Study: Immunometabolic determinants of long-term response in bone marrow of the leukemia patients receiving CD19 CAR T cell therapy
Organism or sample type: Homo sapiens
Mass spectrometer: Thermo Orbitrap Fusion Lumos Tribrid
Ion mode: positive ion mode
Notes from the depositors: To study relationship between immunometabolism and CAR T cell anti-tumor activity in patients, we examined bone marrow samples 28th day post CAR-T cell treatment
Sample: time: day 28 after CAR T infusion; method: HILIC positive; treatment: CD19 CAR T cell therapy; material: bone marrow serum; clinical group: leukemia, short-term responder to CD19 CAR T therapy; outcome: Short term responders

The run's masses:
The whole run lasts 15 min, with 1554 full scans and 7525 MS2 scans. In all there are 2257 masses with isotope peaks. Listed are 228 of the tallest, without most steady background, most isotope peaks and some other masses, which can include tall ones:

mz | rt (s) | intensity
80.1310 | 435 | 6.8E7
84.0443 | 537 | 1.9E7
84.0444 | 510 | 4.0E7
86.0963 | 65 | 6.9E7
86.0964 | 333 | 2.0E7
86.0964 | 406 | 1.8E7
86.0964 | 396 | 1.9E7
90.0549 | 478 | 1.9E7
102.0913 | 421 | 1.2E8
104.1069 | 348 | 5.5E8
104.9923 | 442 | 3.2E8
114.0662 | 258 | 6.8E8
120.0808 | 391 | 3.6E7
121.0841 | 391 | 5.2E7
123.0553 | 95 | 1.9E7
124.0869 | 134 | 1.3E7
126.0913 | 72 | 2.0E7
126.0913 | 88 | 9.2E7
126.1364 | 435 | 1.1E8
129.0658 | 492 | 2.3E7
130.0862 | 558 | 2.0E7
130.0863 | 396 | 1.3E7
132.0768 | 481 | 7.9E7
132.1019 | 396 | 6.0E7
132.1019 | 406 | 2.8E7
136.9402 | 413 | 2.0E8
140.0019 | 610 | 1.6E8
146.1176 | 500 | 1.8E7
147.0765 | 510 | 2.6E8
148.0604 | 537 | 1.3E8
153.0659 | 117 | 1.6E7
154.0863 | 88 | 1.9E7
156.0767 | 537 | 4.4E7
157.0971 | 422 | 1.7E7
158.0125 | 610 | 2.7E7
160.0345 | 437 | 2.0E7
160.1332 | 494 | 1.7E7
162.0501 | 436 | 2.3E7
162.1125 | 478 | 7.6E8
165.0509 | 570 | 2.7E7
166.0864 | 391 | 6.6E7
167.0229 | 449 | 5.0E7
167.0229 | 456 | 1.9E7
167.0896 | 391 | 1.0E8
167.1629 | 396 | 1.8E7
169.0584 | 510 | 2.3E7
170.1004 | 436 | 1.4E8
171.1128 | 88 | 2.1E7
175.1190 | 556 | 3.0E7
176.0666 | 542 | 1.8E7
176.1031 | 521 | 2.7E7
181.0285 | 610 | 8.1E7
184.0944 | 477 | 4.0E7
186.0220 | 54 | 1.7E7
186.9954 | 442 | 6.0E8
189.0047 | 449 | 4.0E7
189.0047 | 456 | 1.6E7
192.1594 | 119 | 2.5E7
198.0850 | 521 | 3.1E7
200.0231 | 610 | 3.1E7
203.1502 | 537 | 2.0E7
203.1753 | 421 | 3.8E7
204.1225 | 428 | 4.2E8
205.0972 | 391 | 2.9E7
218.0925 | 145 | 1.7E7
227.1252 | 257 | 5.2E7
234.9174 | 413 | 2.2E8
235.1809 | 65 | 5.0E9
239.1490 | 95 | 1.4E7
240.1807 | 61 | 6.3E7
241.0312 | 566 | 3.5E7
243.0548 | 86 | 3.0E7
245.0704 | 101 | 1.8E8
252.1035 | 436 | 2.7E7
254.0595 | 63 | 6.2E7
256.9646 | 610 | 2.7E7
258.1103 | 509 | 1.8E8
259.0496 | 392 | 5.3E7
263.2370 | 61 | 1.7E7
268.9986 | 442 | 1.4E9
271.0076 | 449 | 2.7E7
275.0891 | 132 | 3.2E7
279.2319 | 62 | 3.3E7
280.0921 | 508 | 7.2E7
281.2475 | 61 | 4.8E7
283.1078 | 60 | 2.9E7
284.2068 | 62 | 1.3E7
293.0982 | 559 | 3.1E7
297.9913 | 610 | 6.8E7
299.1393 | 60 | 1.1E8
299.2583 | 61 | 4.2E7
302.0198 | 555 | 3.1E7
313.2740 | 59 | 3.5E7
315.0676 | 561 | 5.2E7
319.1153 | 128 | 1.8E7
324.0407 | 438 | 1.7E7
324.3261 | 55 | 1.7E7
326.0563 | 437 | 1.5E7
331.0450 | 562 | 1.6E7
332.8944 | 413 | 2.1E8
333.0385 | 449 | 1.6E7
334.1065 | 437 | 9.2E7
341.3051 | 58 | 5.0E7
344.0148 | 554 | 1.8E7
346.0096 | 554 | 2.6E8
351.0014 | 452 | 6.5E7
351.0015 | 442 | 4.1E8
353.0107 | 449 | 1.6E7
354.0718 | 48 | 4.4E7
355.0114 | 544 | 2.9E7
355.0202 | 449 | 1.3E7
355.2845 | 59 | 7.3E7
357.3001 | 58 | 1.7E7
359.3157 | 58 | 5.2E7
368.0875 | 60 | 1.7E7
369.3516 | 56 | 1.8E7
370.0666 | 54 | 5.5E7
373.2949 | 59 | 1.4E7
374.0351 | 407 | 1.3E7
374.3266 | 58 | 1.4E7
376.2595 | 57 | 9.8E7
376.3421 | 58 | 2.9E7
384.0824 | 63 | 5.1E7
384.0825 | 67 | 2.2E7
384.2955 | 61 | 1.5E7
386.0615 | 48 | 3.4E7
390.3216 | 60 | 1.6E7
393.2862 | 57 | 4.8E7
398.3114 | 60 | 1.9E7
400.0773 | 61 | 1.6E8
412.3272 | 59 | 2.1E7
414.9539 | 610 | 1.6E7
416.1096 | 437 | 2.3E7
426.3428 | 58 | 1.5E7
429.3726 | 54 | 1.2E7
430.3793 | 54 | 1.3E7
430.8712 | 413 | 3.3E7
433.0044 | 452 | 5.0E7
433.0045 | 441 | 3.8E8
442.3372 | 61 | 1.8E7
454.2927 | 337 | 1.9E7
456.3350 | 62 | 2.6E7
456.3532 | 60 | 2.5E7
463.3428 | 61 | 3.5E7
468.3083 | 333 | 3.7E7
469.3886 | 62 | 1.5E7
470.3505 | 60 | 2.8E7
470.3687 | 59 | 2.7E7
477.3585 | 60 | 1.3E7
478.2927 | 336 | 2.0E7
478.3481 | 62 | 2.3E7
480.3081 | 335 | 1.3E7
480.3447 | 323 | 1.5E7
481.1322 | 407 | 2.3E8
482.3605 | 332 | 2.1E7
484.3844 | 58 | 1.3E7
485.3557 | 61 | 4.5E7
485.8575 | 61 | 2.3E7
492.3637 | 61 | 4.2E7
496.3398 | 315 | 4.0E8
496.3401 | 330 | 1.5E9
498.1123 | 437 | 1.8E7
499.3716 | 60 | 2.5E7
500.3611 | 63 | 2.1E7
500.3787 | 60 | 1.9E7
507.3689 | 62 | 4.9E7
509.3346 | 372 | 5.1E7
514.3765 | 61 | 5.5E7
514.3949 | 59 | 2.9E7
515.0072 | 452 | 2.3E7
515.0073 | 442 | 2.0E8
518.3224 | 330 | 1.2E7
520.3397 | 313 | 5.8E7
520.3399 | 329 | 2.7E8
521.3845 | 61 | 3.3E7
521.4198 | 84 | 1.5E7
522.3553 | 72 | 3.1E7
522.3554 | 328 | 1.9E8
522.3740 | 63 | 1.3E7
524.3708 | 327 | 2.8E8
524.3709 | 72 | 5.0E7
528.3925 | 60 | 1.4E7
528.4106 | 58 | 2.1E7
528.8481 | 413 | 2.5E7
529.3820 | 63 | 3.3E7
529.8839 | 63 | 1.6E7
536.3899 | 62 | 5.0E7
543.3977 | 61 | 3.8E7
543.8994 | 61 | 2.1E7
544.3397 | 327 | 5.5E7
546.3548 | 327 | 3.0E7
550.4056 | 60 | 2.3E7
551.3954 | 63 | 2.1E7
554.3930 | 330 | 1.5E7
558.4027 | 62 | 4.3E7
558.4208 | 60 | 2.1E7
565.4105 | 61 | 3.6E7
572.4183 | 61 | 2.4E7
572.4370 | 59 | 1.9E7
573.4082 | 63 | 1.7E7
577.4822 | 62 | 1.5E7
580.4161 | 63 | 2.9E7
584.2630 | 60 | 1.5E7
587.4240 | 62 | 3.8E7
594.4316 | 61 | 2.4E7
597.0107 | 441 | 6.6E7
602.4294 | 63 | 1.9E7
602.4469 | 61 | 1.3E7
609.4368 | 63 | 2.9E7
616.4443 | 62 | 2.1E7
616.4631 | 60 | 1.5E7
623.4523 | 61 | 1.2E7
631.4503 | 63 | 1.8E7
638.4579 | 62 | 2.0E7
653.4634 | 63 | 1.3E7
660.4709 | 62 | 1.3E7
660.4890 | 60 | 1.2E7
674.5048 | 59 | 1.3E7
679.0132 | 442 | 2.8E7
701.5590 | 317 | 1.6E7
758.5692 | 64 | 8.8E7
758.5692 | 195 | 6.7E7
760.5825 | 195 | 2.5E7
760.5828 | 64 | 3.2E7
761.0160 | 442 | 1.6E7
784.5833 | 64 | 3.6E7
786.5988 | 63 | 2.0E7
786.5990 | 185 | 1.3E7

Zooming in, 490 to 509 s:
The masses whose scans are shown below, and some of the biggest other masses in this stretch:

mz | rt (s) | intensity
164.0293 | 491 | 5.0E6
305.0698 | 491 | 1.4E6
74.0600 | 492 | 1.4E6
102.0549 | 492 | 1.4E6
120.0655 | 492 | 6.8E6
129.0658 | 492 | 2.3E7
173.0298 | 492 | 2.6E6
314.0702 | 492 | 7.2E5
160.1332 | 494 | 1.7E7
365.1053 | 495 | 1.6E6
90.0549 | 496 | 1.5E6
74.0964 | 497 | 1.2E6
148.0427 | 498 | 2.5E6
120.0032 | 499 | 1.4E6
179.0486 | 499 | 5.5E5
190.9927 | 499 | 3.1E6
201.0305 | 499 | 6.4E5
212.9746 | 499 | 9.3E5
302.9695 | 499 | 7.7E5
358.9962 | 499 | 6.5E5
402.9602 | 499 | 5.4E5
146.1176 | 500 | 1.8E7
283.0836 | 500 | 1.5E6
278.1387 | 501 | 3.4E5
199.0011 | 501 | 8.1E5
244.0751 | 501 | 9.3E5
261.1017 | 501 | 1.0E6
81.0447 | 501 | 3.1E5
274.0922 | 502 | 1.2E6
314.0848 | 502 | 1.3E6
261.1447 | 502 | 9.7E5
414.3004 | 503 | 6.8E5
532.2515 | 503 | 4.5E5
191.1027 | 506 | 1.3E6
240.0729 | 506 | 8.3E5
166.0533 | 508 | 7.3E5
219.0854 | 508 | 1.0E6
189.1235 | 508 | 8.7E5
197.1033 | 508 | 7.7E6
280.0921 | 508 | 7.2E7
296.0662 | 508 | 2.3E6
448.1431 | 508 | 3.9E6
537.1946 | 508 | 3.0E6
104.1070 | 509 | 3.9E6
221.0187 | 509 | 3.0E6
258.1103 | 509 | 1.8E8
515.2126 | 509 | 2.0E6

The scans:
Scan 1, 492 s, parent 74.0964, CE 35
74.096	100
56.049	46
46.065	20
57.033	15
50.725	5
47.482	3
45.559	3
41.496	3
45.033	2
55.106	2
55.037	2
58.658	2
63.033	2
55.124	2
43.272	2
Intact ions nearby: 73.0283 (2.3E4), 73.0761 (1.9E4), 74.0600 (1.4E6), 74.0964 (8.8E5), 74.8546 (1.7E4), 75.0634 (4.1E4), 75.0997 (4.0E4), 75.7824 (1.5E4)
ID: Ion formula C4H12N+; adduct and structure open. This scan alone may not settle the call. The spectrum may be mixed.

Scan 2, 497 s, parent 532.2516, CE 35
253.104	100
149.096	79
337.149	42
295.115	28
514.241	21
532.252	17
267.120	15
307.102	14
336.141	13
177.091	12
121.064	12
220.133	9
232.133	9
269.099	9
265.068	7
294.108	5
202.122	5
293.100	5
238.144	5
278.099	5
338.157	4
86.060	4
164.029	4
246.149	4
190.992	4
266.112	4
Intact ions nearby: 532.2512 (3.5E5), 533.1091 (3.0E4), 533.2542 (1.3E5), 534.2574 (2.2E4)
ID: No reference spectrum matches. Formula: undetermined. Low-mass fragments fit 149.096 C10H13O+, 121.064 C8H9O+.

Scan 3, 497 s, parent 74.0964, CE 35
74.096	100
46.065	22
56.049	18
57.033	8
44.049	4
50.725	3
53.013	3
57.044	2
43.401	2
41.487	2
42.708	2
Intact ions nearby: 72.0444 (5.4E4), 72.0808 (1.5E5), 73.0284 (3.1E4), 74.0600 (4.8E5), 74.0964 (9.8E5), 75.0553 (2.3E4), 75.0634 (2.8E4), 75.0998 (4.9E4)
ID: Ion formula C4H12N+; adduct and structure open.

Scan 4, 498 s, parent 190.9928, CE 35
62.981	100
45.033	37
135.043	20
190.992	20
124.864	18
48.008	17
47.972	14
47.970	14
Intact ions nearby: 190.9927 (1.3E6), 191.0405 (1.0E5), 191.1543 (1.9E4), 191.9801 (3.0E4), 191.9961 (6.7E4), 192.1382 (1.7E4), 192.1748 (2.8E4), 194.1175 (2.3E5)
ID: Reads as inorganic or metal-containing ion. This scan alone may not settle the call.

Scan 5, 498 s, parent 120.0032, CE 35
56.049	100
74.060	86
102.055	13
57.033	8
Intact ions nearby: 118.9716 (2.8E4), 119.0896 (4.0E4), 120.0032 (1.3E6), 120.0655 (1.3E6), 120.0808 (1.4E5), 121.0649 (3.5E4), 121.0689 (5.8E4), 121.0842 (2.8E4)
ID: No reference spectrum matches. Formula: undetermined. The spectrum may be mixed.

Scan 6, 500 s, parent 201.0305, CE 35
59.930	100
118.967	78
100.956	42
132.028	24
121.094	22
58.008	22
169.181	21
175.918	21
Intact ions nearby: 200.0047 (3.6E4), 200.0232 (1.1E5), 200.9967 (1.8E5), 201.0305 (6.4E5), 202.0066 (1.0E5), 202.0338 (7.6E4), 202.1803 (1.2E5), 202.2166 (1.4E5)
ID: Ion formula C5H10N2NaO3S+; adduct and structure open. Another ion of the same compound would help confirm this. Much of the strong signal is not assigned to this ion.

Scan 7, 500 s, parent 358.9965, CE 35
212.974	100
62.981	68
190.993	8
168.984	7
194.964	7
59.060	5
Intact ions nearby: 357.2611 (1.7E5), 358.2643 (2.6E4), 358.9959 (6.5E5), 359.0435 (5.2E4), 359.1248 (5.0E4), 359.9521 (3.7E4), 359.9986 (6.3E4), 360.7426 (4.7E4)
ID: Reads as inorganic or metal-containing ion.

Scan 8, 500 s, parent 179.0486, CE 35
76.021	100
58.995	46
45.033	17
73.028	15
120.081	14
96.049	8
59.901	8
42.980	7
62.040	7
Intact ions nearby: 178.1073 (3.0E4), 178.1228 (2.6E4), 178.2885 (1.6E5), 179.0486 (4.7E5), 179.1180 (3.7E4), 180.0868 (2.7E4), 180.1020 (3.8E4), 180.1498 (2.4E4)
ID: [M+H]+ of C5H10N2O3S: Cys-gly, NC(CS)C(=O)NCC(=O)O, or an isomer much like it. Class: Carboxylic acids and derivatives.
Fragment ions:
  45.033 C2H5O+ (C3H6N2O2S lost)
  58.995 C2H3S+ (C3H8N2O3 lost)
  73.028 C3H5O2+ (C2H6N2OS lost)
  76.021 C2H6NS+ (C3H5NO3 lost)

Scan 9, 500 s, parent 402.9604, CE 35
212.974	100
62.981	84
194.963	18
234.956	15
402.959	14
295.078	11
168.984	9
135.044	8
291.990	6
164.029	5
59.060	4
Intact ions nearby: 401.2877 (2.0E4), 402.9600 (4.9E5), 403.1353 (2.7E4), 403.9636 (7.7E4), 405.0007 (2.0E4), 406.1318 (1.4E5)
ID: Reads as inorganic or metal-containing ion.

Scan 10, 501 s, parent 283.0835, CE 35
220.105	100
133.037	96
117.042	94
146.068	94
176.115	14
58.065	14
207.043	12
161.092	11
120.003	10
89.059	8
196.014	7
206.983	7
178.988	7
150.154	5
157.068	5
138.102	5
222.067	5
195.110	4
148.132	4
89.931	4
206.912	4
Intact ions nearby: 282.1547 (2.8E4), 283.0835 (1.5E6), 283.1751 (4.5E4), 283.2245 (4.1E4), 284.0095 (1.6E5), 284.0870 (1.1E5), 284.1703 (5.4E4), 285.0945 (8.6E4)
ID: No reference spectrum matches. Formula: undetermined. Low-mass fragments fit 89.059 C4H9O2+, 58.065 C3H8N+.

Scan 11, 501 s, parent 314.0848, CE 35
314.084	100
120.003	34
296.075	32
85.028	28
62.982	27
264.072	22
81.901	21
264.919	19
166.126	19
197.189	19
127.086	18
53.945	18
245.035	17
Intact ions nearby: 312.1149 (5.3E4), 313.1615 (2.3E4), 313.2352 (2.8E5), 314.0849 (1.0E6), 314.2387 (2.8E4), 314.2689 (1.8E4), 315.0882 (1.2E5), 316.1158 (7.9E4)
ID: Ion formula probably C11H17NNaO8+.

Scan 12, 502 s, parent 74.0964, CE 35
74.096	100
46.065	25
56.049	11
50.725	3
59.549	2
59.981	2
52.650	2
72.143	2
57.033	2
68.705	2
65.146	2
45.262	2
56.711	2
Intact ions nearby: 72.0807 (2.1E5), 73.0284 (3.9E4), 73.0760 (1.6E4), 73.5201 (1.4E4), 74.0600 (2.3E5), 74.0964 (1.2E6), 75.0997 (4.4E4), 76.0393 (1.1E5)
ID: Ion formula C4H12N+; adduct and structure open. Class: Organonitrogen compounds.
Fragment ions:
  46.065 C2H8N+ (C2H4 lost)
  74.096 precursor

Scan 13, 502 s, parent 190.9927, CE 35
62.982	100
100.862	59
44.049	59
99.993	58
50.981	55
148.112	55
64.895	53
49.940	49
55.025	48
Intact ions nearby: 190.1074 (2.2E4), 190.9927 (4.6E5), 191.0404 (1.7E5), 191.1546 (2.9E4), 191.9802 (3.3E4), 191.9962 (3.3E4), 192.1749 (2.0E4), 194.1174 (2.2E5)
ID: Reads as inorganic or metal-containing ion. This scan alone may not settle the call.

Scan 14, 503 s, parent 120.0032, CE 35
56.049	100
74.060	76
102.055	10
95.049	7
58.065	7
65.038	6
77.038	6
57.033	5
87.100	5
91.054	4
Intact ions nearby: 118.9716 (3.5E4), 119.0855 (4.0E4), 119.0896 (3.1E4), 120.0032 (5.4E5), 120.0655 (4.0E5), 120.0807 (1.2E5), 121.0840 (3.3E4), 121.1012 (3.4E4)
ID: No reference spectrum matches. Formula: undetermined. The spectrum may be mixed.

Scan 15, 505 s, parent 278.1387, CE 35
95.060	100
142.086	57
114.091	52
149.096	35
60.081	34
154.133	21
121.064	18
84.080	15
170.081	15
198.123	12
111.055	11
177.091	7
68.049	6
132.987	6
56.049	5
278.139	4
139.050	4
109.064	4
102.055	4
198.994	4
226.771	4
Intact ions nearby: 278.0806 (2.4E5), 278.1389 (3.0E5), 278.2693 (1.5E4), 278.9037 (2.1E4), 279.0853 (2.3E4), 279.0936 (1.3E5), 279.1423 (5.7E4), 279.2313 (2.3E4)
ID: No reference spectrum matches. Formula: undetermined. Neutral losses: C5H7NO3 to 149.096. Low-mass fragments fit 170.081 C8H12NO3+, 154.133 C8H16N3+, 149.096 C10H13O+, 142.086 C7H12NO2+, 121.064 C8H9O+, 114.091 C6H12NO+, 111.055 C5H7N2O+, 95.060 C5H7N2+, 84.080 C5H10N+, 68.049 C4H6N+, 60.081 C3H10N+, 56.049 C3H6N+. Commonly read as 84.080 (lysine or pipecolate immonium), though other structures fit.

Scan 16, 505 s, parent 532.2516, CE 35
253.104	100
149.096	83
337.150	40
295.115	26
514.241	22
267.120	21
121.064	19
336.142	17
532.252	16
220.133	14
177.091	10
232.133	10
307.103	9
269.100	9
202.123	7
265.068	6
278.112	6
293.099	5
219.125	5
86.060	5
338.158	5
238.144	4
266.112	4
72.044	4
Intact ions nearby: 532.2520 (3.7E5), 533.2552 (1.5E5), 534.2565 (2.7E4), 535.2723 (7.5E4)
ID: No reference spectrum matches. Formula: undetermined. Low-mass fragments fit 149.096 C10H13O+, 121.064 C8H9O+.

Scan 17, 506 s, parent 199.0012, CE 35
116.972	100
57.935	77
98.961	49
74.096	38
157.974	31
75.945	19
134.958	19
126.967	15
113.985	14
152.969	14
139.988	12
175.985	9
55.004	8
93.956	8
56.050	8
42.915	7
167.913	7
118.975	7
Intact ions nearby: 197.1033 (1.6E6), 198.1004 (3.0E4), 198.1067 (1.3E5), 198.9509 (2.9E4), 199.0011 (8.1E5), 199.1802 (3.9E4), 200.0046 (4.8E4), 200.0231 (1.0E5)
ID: Reads as inorganic or metal-containing ion.

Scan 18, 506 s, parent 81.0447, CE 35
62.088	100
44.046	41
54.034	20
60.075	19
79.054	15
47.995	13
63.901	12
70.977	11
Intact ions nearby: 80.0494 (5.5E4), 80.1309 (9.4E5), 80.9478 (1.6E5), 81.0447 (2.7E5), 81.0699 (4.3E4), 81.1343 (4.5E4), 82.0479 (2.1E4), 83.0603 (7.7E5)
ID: Ion C4H5N2+, likely [M+H]+ of C4H4N2; structure open. Much of the strong signal is not assigned to this ion.

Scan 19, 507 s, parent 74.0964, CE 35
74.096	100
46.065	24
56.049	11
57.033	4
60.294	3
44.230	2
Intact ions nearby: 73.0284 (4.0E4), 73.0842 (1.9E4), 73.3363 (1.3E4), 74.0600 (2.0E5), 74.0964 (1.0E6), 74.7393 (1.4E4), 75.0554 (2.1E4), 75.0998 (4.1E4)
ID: Ion formula C4H12N+; adduct and structure open. Class: Organonitrogen compounds.
Fragment ions:
  46.065 C2H8N+ (C2H4 lost)
  74.096 precursor

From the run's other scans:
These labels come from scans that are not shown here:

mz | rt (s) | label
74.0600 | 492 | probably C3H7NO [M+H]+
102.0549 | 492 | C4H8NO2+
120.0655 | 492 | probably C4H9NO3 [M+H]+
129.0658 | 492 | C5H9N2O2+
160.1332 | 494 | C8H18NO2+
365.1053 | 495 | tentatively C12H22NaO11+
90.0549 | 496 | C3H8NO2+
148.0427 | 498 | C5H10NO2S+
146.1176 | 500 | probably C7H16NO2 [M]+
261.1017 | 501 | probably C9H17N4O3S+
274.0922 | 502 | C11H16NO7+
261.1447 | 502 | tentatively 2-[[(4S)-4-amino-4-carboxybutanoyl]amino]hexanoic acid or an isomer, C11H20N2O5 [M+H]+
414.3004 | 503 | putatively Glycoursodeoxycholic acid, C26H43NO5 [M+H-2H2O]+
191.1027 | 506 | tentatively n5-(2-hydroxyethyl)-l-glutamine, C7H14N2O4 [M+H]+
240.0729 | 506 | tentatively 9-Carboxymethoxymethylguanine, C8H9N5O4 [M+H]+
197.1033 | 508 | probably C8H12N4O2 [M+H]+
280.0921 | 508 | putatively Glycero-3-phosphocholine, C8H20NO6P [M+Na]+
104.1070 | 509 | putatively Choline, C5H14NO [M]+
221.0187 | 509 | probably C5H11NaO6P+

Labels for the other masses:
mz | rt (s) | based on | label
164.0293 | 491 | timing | probably [M+2Na-H]+ of the molecule that gives 120.0655 (C4H9NO3)
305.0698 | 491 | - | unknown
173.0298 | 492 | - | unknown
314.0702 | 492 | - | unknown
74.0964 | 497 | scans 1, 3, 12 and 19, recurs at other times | probably C4H12N+ (the spectrum may be mixed) (perhaps background, or a peak's tail)
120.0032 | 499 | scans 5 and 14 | unknown
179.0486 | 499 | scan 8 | Cys-gly or an isomer, C5H10N2O3S [M+H]+
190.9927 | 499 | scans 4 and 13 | probably an inorganic or metal-containing ion
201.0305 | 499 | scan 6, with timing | probably [M+Na]+ of the molecule that gives 179.0486 (Cys-gly or an isomer)
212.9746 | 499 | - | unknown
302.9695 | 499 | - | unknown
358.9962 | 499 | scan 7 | probably an inorganic or metal-containing ion
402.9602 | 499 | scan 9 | probably an inorganic or metal-containing ion
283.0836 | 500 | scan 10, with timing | probably [M+Na]+ of the molecule that gives 261.1017 (C9H16N4O3S)
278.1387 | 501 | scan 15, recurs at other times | unknown (perhaps background, or a peak's tail)
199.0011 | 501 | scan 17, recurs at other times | probably an inorganic or metal-containing ion (perhaps background, or a peak's tail)
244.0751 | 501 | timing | probably [M+H-NH3]+ of the molecule that gives 261.1017 (C9H16N4O3S)
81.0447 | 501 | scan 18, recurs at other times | probably C4H4N2 [M+H]+ (the spectrum may be mixed) (perhaps background, or a peak's tail)
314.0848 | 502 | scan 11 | tentatively C11H17NNaO8+
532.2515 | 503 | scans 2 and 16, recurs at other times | unknown (perhaps background, or a peak's tail)
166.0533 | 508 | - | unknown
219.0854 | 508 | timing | probably [M+Na]+ of the molecule that gives 197.1033 (C8H12N4O2)
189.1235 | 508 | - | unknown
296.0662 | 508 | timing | probably [M+K]+ of the molecule that gives 280.0921 (putatively Glycero-3-phosphocholine)
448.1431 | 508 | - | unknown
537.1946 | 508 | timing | probably [2M+Na]+ of the molecule that gives 280.0921 (putatively Glycero-3-phosphocholine)
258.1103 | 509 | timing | probably [M+H]+ of the molecule that gives 280.0921 (putatively Glycero-3-phosphocholine)
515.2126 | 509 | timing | probably [2M+H]+ of the molecule that gives 280.0921 (putatively Glycero-3-phosphocholine)

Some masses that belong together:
- At 492 s, 2 masses probably come from one molecule, C4H9NO3: 120.0655 [M+H]+ and 164.0293 [M+2Na-H]+.
- At 499 s, 2 masses probably come from one molecule, Cys-gly or an isomer (C5H10N2O3S): 179.0486 [M+H]+ and 201.0305 [M+Na]+.
- At 501 s, 3 masses probably come from one molecule, C9H16N4O3S: 261.1017 [M+H]+, 283.0836 [M+Na]+ and 244.0751 [M+H-NH3]+.
- At 508 s, 5 masses probably come from one molecule, putatively Glycero-3-phosphocholine (C8H20NO6P): 280.0921 [M+Na]+, 258.1103 [M+H]+, 296.0662 [M+K]+, 515.2126 [2M+H]+ and 537.1946 [2M+Na]+.
- At 508 s, 2 masses probably come from one molecule, C8H12N4O2: 197.1033 [M+H]+ and 219.0854 [M+Na]+.